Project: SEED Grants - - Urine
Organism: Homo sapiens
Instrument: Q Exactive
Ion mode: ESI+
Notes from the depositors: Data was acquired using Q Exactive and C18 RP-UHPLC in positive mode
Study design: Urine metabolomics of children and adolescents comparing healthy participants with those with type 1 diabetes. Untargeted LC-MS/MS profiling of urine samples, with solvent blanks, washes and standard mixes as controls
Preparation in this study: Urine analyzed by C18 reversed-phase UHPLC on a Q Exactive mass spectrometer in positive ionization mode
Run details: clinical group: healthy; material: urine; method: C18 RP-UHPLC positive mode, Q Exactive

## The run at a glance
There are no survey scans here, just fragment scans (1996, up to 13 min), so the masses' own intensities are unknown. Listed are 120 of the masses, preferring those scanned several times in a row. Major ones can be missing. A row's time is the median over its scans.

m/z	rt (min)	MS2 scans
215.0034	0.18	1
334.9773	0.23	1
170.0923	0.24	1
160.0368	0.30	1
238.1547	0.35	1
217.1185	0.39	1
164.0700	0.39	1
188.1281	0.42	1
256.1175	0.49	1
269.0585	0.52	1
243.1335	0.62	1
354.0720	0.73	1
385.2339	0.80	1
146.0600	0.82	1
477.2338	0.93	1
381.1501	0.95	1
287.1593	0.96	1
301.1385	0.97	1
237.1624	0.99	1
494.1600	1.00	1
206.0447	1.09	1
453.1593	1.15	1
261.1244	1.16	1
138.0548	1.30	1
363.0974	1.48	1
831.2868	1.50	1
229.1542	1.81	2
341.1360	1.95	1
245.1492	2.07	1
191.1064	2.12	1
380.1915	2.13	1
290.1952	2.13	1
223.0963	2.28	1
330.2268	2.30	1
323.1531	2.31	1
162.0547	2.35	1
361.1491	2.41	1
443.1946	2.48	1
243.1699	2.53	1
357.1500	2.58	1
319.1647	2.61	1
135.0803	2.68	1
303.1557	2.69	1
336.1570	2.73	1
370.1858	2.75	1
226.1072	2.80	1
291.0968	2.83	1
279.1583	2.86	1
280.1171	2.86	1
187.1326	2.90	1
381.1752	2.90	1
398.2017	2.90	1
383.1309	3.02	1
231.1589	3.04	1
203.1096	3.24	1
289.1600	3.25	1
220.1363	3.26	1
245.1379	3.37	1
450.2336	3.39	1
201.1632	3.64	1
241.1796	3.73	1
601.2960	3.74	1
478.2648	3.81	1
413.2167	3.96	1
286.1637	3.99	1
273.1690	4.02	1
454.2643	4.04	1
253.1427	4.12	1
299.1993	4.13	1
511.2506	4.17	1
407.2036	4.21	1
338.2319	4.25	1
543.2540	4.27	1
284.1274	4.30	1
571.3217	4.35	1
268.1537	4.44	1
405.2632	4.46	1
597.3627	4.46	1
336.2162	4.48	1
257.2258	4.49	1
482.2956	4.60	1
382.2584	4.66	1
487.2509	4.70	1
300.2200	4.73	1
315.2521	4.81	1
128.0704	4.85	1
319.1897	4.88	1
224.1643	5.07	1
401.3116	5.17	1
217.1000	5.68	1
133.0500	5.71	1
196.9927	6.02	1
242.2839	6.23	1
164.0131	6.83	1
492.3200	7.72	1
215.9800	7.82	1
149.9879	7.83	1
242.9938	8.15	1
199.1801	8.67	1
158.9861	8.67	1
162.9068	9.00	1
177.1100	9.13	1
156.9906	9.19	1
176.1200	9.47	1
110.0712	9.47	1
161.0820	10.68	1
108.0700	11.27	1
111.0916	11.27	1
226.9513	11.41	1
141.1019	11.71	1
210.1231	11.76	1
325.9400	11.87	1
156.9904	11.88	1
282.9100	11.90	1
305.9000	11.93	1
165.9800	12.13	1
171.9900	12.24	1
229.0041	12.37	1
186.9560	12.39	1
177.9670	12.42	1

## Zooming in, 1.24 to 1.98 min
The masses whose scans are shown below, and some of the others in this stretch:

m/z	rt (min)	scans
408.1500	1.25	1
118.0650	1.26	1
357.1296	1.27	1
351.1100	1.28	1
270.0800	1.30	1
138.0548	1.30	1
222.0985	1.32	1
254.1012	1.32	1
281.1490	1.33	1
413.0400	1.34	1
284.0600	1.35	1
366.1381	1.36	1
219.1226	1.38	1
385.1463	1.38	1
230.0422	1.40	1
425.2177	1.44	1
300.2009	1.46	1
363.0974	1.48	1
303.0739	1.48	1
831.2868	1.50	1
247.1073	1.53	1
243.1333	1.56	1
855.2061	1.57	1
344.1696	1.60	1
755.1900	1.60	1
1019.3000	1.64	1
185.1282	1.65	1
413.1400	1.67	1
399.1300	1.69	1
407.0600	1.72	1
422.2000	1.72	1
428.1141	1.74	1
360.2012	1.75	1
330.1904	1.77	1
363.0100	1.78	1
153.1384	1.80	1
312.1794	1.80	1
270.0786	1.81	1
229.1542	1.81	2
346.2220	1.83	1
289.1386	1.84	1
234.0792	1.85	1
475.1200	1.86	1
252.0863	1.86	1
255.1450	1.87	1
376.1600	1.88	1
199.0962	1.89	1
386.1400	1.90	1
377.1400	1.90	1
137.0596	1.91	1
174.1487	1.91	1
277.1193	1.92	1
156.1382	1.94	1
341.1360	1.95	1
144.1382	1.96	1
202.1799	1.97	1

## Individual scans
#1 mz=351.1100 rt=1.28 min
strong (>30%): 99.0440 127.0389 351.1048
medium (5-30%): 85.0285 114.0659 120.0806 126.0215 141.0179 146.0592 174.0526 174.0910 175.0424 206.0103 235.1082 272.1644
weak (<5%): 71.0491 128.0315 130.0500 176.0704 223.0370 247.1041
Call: Low-mass fragments fit 127.0389 C6H7O3+, 120.0806 C8H10N+, 114.0659 C4H8N3O+, 99.0440 C5H7O2+, 85.0285 C4H5O2+.

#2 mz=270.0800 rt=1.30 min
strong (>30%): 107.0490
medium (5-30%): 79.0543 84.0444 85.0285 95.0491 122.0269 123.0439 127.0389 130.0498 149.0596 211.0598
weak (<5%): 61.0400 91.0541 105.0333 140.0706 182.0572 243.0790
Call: Ion C12H16NO4S+, likely [M+H]+ of C12H15NO4S; structure open. (p = 0.94).
Structure candidates for C12H15NO4S [M+H]+, most likely first:
NC(CSC(CC(=O)O)c1ccccc1)C(=O)O (in silico) 21%
none of these 79%
Peak formulas, by exact mass:
149.0596 C9H9O2+ loss of C3H7NO2S
130.0498 C5H8NO3+ loss of C7H8OS
127.0389 C6H7O3+ loss of C6H9NOS
123.0439 C7H7O2+ loss of C5H9NO2S
122.0269 C3H8NO2S+ loss of C9H8O2
107.0490 C7H7O+ loss of C5H9NO3S
95.0491 C6H7O+ loss of C6H9NO3S
85.0285 C4H5O2+ loss of C8H11NO2S
84.0444 C4H6NO+ loss of C8H10O3S
79.0543 C6H7+ loss of C6H9NO4S

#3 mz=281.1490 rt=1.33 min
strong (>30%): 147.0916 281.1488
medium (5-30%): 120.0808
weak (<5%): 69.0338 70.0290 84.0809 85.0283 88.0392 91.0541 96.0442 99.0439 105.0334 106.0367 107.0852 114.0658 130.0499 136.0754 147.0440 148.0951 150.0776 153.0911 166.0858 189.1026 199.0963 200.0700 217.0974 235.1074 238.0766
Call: Ion C14H21N2O4+; neutral C14H20N2O4, RDBE 6; structure open.
Peak formulas, by exact mass:
281.1488 C14H21N2O4+ precursor
235.1074 C12H15N2O3+ loss of C2H6O
217.0974 C12H13N2O2+
199.0963 C10H15O4+ loss of C4H6N2
189.1026 C11H13N2O+ loss of C3H8O3
166.0858 C9H12NO2+ loss of C5H9NO2
153.0911 C9H13O2+ loss of C5H8N2O2
147.0916 C9H11N2+ loss of C5H10O4
147.0440 C9H7O2+ loss of C5H14N2O2
136.0754 C8H10NO+ loss of C6H11NO3
130.0499 C5H8NO3+ loss of C9H13NO
120.0808 C8H10N+ loss of C6H11NO4
105.0334 C7H5O+ loss of C7H16N2O3
96.0442 C5H6NO+ loss of C9H15NO3
91.0541 C7H7+ loss of C7H14N2O4
85.0283 C4H5O2+ loss of C10H16N2O2
70.0290 C3H4NO+

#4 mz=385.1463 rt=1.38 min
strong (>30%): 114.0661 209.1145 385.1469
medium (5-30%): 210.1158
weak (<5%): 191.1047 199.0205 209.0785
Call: Ion C16H26NaO9+, likely [M+Na]+ of C16H26O9; structure open. (p = 0.95).
Peak formulas, by exact mass:
385.1469 C16H26NaO9+ precursor
209.1145 C10H18NaO3+ loss of C6H8O6
209.0785 C9H14NaO4+ loss of C7H12O5
199.0205 C6H8NaO6+ loss of C10H18O3
191.1047 C10H16NaO2+ loss of C6H10O7

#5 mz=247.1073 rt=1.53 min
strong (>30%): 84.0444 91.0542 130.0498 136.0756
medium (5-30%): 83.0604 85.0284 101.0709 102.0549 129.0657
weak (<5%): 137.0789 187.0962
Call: [M+H-H2O]+ of C13H16N2O4: Phenylacetylglutamine, NC(=O)CCC(NC(=O)Cc1ccccc1)C(=O)O. (p = 0.90).
Structure candidates, most likely first:
Phenylacetylglutamine, NC(=O)CCC(NC(=O)Cc1ccccc1)C(=O)O as [M+H-H2O]+ 90%
Antineoplaston A10, O=C1CCC(NC(=O)Cc2ccccc2)C(=O)N1 as [M+H]+ 7%
none of these 3%
Peak formulas, by exact mass:
136.0756 C8H10NO+ (*NC(=O)Cc1ccccc1)
130.0498 C5H8NO3+ (*C(CCC(N)=O)C(=O)O)
129.0657 C5H9N2O2+ loss of C8H6O
102.0549 C4H8NO2+ loss of C9H7NO
101.0709 C4H9N2O+ loss of C9H6O2
91.0542 C7H7+ benzyl/tropylium
85.0284 C4H5O2+ loss of C9H10N2O
84.0444 C4H6NO+ loss of C9H9NO2
83.0604 C4H7N2+ loss of C9H8O3

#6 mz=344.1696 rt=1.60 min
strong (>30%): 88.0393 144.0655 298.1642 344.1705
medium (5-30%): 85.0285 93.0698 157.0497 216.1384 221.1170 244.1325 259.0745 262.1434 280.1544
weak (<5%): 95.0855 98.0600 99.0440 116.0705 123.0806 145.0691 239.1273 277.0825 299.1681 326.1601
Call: Ion C16H26NO7+, likely [M+H]+ of C16H25NO7; structure open. (p = 0.91).
Peak formulas, by exact mass:
344.1705 C16H26NO7+ precursor
326.1601 C16H24NO6+ loss of H2O
298.1642 C15H24NO5+ loss of CH2O2
280.1544 C15H22NO4+ loss of CH2O2 + H2O
262.1434 C15H20NO3+
244.1325 C15H18NO2+
221.1170 C13H17O3+ loss of C3H9NO4
216.1384 C14H18NO+
157.0497 C7H9O4+ loss of C9H17NO3
144.0655 C6H10NO3+
123.0806 C8H11O+
116.0705 C5H10NO2+
93.0698 C7H9+
88.0393 C3H6NO2+
85.0285 C4H5O2+

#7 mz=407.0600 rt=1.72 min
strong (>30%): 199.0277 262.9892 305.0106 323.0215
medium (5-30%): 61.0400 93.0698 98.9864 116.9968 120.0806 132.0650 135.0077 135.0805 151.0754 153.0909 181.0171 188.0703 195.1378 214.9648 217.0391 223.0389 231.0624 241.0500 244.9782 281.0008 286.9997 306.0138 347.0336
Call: Low-mass fragments fit 135.0805 C9H11O+, 132.0650 C5H10NO3+, 120.0806 C8H10N+, 93.0698 C7H9+. Candidate ion formulas, none certain: C19H14ClF2N2O4+ 0.09.

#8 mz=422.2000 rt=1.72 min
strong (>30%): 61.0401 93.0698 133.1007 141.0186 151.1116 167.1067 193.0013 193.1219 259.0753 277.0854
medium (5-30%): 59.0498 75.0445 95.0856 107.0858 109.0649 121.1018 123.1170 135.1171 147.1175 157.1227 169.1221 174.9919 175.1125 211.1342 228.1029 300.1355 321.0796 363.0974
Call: Tentative composition C18H32NO10+. A better scan would help confirm this. (p = 0.89).
Peak formulas, by exact mass:
228.1029 C14H14NO2+
193.1219 C12H17O2+
175.1125 C12H15O+
169.1221 C10H17O2+
167.1067 C10H15O2+
157.1227 C9H17O2+
151.1116 C10H15O+
147.1175 C11H15+
141.0186 C6H5O4+
135.1171 C10H15+
133.1007 C10H13+
123.1170 C9H15+
121.1018 C9H13+
109.0649 C7H9O+
107.0858 C8H11+
95.0856 C7H11+
93.0698 C7H9+
75.0445 C3H7O2+
59.0498 C3H7O+

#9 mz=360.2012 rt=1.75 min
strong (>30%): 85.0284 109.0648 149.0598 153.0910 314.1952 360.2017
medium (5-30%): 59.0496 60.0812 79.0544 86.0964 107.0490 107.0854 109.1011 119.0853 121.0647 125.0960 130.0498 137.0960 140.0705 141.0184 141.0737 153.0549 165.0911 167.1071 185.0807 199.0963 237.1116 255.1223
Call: Ion formula C17H30NO7+; adduct and structure open. (p = 1.00). Likely class: Fatty Acyls.
Peak formulas, by exact mass:
360.2017 C17H30NO7+ precursor
314.1952 C16H28NO5+ loss of CH2O2
255.1223 C13H19O5+ loss of C4H11NO2
199.0963 C10H15O4+ loss of C7H15NO3
185.0807 C9H13O4+ loss of C8H17NO3
167.1071 C10H15O2+ loss of C7H15NO5
165.0911 C10H13O2+ loss of C7H17NO5
153.0910 C9H13O2+
153.0549 C8H9O3+
149.0598 C9H9O2+
141.0184 C6H5O4+
140.0705 C7H10NO2+
137.0960 C9H13O+
130.0498 C5H8NO3+
125.0960 C8H13O+
121.0647 C8H9O+
119.0853 C9H11+
109.1011 C8H13+
109.0648 C7H9O+
107.0854 C8H11+
107.0490 C7H7O+
86.0964 C5H12N+
85.0284 C4H5O2+
79.0544 C6H7+
60.0812 C3H10N+
59.0496 C3H7O+

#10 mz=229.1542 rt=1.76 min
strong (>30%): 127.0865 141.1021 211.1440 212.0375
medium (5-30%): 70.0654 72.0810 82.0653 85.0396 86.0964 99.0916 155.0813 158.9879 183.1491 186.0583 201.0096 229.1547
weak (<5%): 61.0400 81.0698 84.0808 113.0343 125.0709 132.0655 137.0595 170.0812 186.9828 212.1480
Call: Ion C11H21N2O3+, likely [M+H]+ of C11H20N2O3; structure open. (p = 0.97).
Peak formulas, by exact mass:
229.1547 C11H21N2O3+ precursor
211.1440 C11H19N2O2+ loss of H2O
183.1491 C10H19N2O+ loss of CH2O2
170.0812 C8H12NO3+ loss of C3H9N
155.0813 C7H11N2O2+ loss of C4H10O
141.1021 C7H13N2O+ loss of C4H8O2
137.0595 C8H9O2+
127.0865 C6H11N2O+ loss of C5H10O2
125.0709 C6H9N2O+ loss of C5H12O2
113.0343 C4H5N2O2+ loss of C7H16O
99.0916 C5H11N2+ loss of C6H10O3
86.0964 C5H12N+ loss of C6H9NO3
85.0396 C3H5N2O+ loss of C8H16O2
82.0653 C5H8N+ loss of C6H13NO3
72.0810 C4H10N+ loss of C7H11NO3
70.0654 C4H8N+ loss of C7H13NO3

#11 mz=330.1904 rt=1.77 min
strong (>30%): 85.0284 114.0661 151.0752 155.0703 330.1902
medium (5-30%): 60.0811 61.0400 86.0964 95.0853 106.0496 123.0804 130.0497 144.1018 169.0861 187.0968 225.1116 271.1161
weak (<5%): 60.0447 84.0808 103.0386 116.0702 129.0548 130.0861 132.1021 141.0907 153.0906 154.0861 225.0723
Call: [M+H]+ of CAR 9:2;O2, C16H27NO6 (rule-based lipid annotation).
Peak formulas, by exact mass:
330.1902 C16H28NO6+ precursor
271.1161 C13H19O6+ loss of C3H9N
225.1116 C12H17O4+ loss of C4H11NO2
187.0968 C9H15O4+ loss of C7H13NO2
169.0861 C9H13O3+ loss of C7H15NO3
155.0703 C8H11O3+ loss of C8H17NO3
154.0861 C8H12NO2+ loss of C8H16O4
153.0906 C9H13O2+ loss of C7H15NO4
151.0752 C9H11O2+ loss of C7H17NO4
144.1018 C7H14NO2+ loss of C9H14O4
141.0907 C8H13O2+ loss of C8H15NO4
132.1021 C6H14NO2+ loss of C10H14O4
130.0861 C6H12NO2+
130.0497 C5H8NO3+
129.0548 C6H9O3+
123.0804 C8H11O+
106.0496 C3H8NO3+
103.0386 C4H7O3+
95.0853 C7H11+
86.0964 C5H12N+
85.0284 C4H5O2+
84.0808 C5H10N+
60.0811 C3H10N+
60.0447 C2H6NO+

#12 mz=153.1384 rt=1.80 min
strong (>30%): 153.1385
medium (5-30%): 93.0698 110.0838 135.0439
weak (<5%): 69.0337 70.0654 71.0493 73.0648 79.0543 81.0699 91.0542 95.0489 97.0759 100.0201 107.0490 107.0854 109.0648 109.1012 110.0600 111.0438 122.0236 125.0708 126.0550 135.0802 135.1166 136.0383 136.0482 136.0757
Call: Tentative composition C9H17N2+.

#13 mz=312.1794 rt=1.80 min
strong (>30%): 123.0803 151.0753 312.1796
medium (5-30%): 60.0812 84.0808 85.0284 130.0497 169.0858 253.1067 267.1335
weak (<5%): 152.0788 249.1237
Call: Ion formula C16H26NO5+; adduct and structure open. (p = 0.97). Likely class: Fatty Acyls.
Peak formulas, by exact mass:
312.1796 C16H26NO5+ precursor
253.1067 C13H17O5+ loss of C3H9N
169.0858 C9H13O3+ loss of C7H13NO2
151.0753 C9H11O2+ loss of C7H15NO3
130.0497 C5H8NO3+ loss of C11H18O2
123.0803 C8H11O+ loss of C8H15NO4
85.0284 C4H5O2+
84.0808 C5H10N+
60.0812 C3H10N+

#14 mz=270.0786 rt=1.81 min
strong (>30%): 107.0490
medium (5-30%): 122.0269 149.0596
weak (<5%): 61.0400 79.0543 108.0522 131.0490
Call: Ion C12H16NO4S+, likely [M+H]+ of C12H15NO4S; structure open. (p = 1.00).
Structure candidates for C12H15NO4S [M+H]+, most likely first:
NC(CSC(CC(=O)O)c1ccccc1)C(=O)O (in silico) 21%
none of these 79%
Peak formulas, by exact mass:
149.0596 C9H9O2+ loss of C3H7NO2S
122.0269 C3H8NO2S+ loss of C9H8O2
107.0490 C7H7O+ loss of C5H9NO3S
79.0543 C6H7+ loss of C6H9NO4S

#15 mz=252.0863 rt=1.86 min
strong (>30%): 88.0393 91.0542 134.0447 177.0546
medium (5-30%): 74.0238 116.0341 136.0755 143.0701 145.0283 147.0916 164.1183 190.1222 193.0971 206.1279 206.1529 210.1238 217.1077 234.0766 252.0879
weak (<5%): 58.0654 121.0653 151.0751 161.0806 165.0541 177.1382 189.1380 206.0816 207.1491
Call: Formula C12H13NO5, ion [M+H]+. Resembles Phenylacetylaspartic acid (c1ccc(CC(=O)NC(CC(=O)O)C(=O)O)cc1) but not peak for peak; possibly an isomer.
Peak formulas, by exact mass:
252.0879 C12H14NO5+ precursor
234.0766 C12H12NO4+ loss of H2O
206.0816 C11H12NO3+ loss of CH2O2
136.0755 C8H10NO+ loss of C4H4O4
134.0447 C4H8NO4+ loss of C8H6O
116.0341 C4H6NO3+ loss of C8H8O2
91.0542 C7H7+ loss of C5H7NO5
88.0393 C3H6NO2+ loss of C9H8O3
74.0238 C2H4NO2+ loss of C10H10O3

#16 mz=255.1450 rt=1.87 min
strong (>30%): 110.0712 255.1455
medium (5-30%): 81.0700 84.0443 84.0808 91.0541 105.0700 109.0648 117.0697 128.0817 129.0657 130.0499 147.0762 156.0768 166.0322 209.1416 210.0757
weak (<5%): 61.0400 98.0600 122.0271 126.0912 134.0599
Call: Ion C11H19N4O3+, likely [M+H]+ of C11H18N4O3; structure open. (p = 0.97). Likely class: Carboxylic acids and derivatives.
Peak formulas, by exact mass:
255.1455 C11H19N4O3+ precursor
156.0768 C6H10N3O2+ loss of C5H9NO
147.0762 C5H11N2O3+ loss of C6H8N2
134.0599 C8H8NO+ loss of C3H11N3O2
130.0499 C5H8NO3+ loss of C6H11N3
129.0657 C5H9N2O2+ loss of C6H10N2O
128.0817 C5H10N3O+ loss of C6H9NO2
126.0912 C7H12NO+ loss of C4H7N3O2
117.0697 C9H9+ loss of C2H10N4O3
110.0712 C5H8N3+ loss of C6H11NO3
109.0648 C7H9O+ loss of C4H10N4O2
105.0700 C8H9+ loss of C3H10N4O3
91.0541 C7H7+ loss of C4H12N4O3
84.0808 C5H10N+ loss of C6H9N3O3
84.0443 C4H6NO+ loss of C7H13N3O2
81.0700 C6H9+ loss of C5H10N4O3

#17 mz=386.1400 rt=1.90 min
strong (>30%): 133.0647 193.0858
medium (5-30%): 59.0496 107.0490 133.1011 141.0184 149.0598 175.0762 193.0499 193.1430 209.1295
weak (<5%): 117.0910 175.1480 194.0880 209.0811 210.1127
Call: Low-mass fragments fit 141.0184 C6H5O4+, 133.1011 C10H13+, 59.0496 C3H7O+.

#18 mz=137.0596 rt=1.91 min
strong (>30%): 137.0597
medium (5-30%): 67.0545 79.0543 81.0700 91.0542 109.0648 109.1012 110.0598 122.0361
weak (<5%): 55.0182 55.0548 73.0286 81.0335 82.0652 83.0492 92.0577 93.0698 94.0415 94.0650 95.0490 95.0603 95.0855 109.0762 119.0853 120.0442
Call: Ion formula C8H9O2+; adduct and structure open. (p = 1.00).
Peak formulas, by exact mass:
137.0597 C8H9O2+ precursor
122.0361 C7H6O2+•
109.0648 C7H9O+ loss of CO
95.0490 C6H7O+ loss of C2H2O
94.0415 C6H6O+•
93.0698 C7H9+ loss of CO2
91.0542 C7H7+ loss of CH2O2
83.0492 C5H7O+ loss of C3H2O
81.0700 C6H9+ loss of C2O2
79.0543 C6H7+ loss of C2H2O2
73.0286 C3H5O2+ loss of C5H4
67.0545 C5H7+ loss of C3H2O2
55.0182 C3H3O+ loss of C5H6O

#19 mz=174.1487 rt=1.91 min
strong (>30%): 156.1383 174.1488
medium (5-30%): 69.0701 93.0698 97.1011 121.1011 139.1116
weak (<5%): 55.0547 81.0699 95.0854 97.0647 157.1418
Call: [M+H]+ of C9H19NO2; best candidate, uncertain: 9-aminononanoic acid, NCCCCCCCCC(=O)O. (p = 0.68).
Structure candidates for C9H19NO2 [M+H]+, most likely first:
9-aminononanoic acid, NCCCCCCCCC(=O)O 68%
none of these 32%
Peak formulas, by exact mass:
174.1488 C9H20NO2+ precursor
156.1383 C9H18NO+ loss of H2O
139.1116 C9H15O+ loss of H2O + NH3
121.1011 C9H13+ loss of 2 H2O + NH3
97.1011 C7H13+ loss of C2H7NO2
97.0647 C6H9O+
95.0854 C7H11+
93.0698 C7H9+
81.0699 C6H9+
69.0701 C5H9+ loss of C4H11NO2

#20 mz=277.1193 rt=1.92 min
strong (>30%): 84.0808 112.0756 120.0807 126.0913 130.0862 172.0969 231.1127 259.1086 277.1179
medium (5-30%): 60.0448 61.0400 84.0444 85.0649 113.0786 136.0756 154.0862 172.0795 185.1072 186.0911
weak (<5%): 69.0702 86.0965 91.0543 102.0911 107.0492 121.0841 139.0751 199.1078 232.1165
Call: Ion C14H17N2O4+, likely [M+H]+ of C14H16N2O4; structure open. (p = 0.95).
Structure candidates for C14H16N2O4 [M+H]+, most likely first:
3-(5-benzyl-3,6-dioxopiperazin-2-yl)propanoic acid, O=C(O)CCC1NC(=O)C(Cc2ccccc2)NC1=O 16%
none of these 84%
Peak formulas, by exact mass:
277.1179 C14H17N2O4+ precursor
259.1086 C14H15N2O3+ loss of H2O
231.1127 C13H15N2O2+ loss of CH2O2
186.0911 C12H12NO+ loss of C2H5NO3
185.1072 C12H13N2+ loss of C2H4O4
172.0969 C8H14NO3+ loss of C6H3NO
154.0862 C8H12NO2+ loss of C6H5NO2
139.0751 C8H11O2+ loss of C6H6N2O2
136.0756 C8H10NO+ loss of C6H7NO3
130.0862 C6H12NO2+ loss of C8H5NO2
126.0913 C7H12NO+ loss of C7H5NO3
120.0807 C8H10N+ loss of C6H7NO4
112.0756 C6H10NO+ loss of C8H7NO3
86.0965 C5H12N+ loss of C9H5NO4
85.0649 C5H9O+ loss of C9H8N2O3
84.0808 C5H10N+ loss of C9H7NO4
84.0444 C4H6NO+ loss of C10H11NO3
60.0448 C2H6NO+

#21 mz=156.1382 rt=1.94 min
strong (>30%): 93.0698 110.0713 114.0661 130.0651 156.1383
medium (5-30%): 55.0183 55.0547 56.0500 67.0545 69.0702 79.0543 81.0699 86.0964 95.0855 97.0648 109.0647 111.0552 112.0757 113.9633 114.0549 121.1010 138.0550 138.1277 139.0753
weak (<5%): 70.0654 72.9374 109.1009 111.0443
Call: Comes out with scan 19, and together they fit one molecule, C9H19NO2, as [M+H]+ there and [M+H-H2O]+ here. The ion is then C9H18NO+.

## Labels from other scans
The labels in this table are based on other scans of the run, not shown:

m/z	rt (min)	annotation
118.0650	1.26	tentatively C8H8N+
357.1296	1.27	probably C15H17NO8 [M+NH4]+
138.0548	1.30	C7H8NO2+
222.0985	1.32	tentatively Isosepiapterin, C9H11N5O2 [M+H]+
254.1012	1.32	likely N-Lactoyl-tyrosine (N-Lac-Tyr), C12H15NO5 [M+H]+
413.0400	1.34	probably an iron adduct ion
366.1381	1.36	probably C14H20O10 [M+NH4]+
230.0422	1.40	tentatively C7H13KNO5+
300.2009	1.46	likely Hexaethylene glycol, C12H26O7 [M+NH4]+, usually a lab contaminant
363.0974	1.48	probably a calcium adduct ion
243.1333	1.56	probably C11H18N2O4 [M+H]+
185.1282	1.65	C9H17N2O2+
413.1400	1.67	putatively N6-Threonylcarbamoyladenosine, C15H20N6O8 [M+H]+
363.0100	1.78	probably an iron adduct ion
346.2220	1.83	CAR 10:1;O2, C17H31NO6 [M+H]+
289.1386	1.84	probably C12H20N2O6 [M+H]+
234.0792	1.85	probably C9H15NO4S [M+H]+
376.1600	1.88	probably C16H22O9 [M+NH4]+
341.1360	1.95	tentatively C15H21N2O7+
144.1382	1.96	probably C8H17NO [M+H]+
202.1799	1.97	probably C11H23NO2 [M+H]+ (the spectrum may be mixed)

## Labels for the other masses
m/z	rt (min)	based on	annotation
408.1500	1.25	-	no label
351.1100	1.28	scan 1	no label
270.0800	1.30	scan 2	probably C12H15NO4S [M+H]+
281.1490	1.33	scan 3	C14H21N2O4+
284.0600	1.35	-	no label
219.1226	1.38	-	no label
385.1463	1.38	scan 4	probably C16H26O9 [M+Na]+
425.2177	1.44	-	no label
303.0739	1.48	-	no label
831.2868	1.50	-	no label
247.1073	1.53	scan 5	Phenylacetylglutamine, C13H16N2O4 [M+H-H2O]+
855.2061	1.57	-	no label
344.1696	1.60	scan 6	probably C16H25NO7 [M+H]+
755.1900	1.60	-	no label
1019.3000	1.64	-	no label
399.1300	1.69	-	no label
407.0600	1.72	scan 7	no label
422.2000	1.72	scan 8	tentatively C18H32NO10+
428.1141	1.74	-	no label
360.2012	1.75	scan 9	C17H30NO7+
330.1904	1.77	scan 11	CAR 9:2;O2, C16H27NO6 [M+H]+
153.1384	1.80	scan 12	tentatively C9H17N2+
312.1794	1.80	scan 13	C16H26NO5+
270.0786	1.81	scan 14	probably C12H15NO4S [M+H]+
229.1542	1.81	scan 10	probably C11H20N2O3 [M+H]+
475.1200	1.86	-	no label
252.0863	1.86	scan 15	tentatively Phenylacetylaspartic acid or an isomer, C12H13NO5 [M+H]+
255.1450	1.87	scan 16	probably C11H18N4O3 [M+H]+
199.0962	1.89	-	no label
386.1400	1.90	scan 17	no label
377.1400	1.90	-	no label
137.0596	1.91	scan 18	C8H9O2+
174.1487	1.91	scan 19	tentatively 9-aminononanoic acid, C9H19NO2 [M+H]+
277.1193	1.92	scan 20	probably C14H16N2O4 [M+H]+
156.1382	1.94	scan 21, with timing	probably [M+H-H2O]+ of the molecule that gives 174.1487 (tentatively 9-aminononanoic acid)

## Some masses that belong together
- At 1.91 min, 2 masses probably come from one molecule, tentatively 9-aminononanoic acid (C9H19NO2): 174.1487 [M+H]+ and 156.1382 [M+H-H2O]+.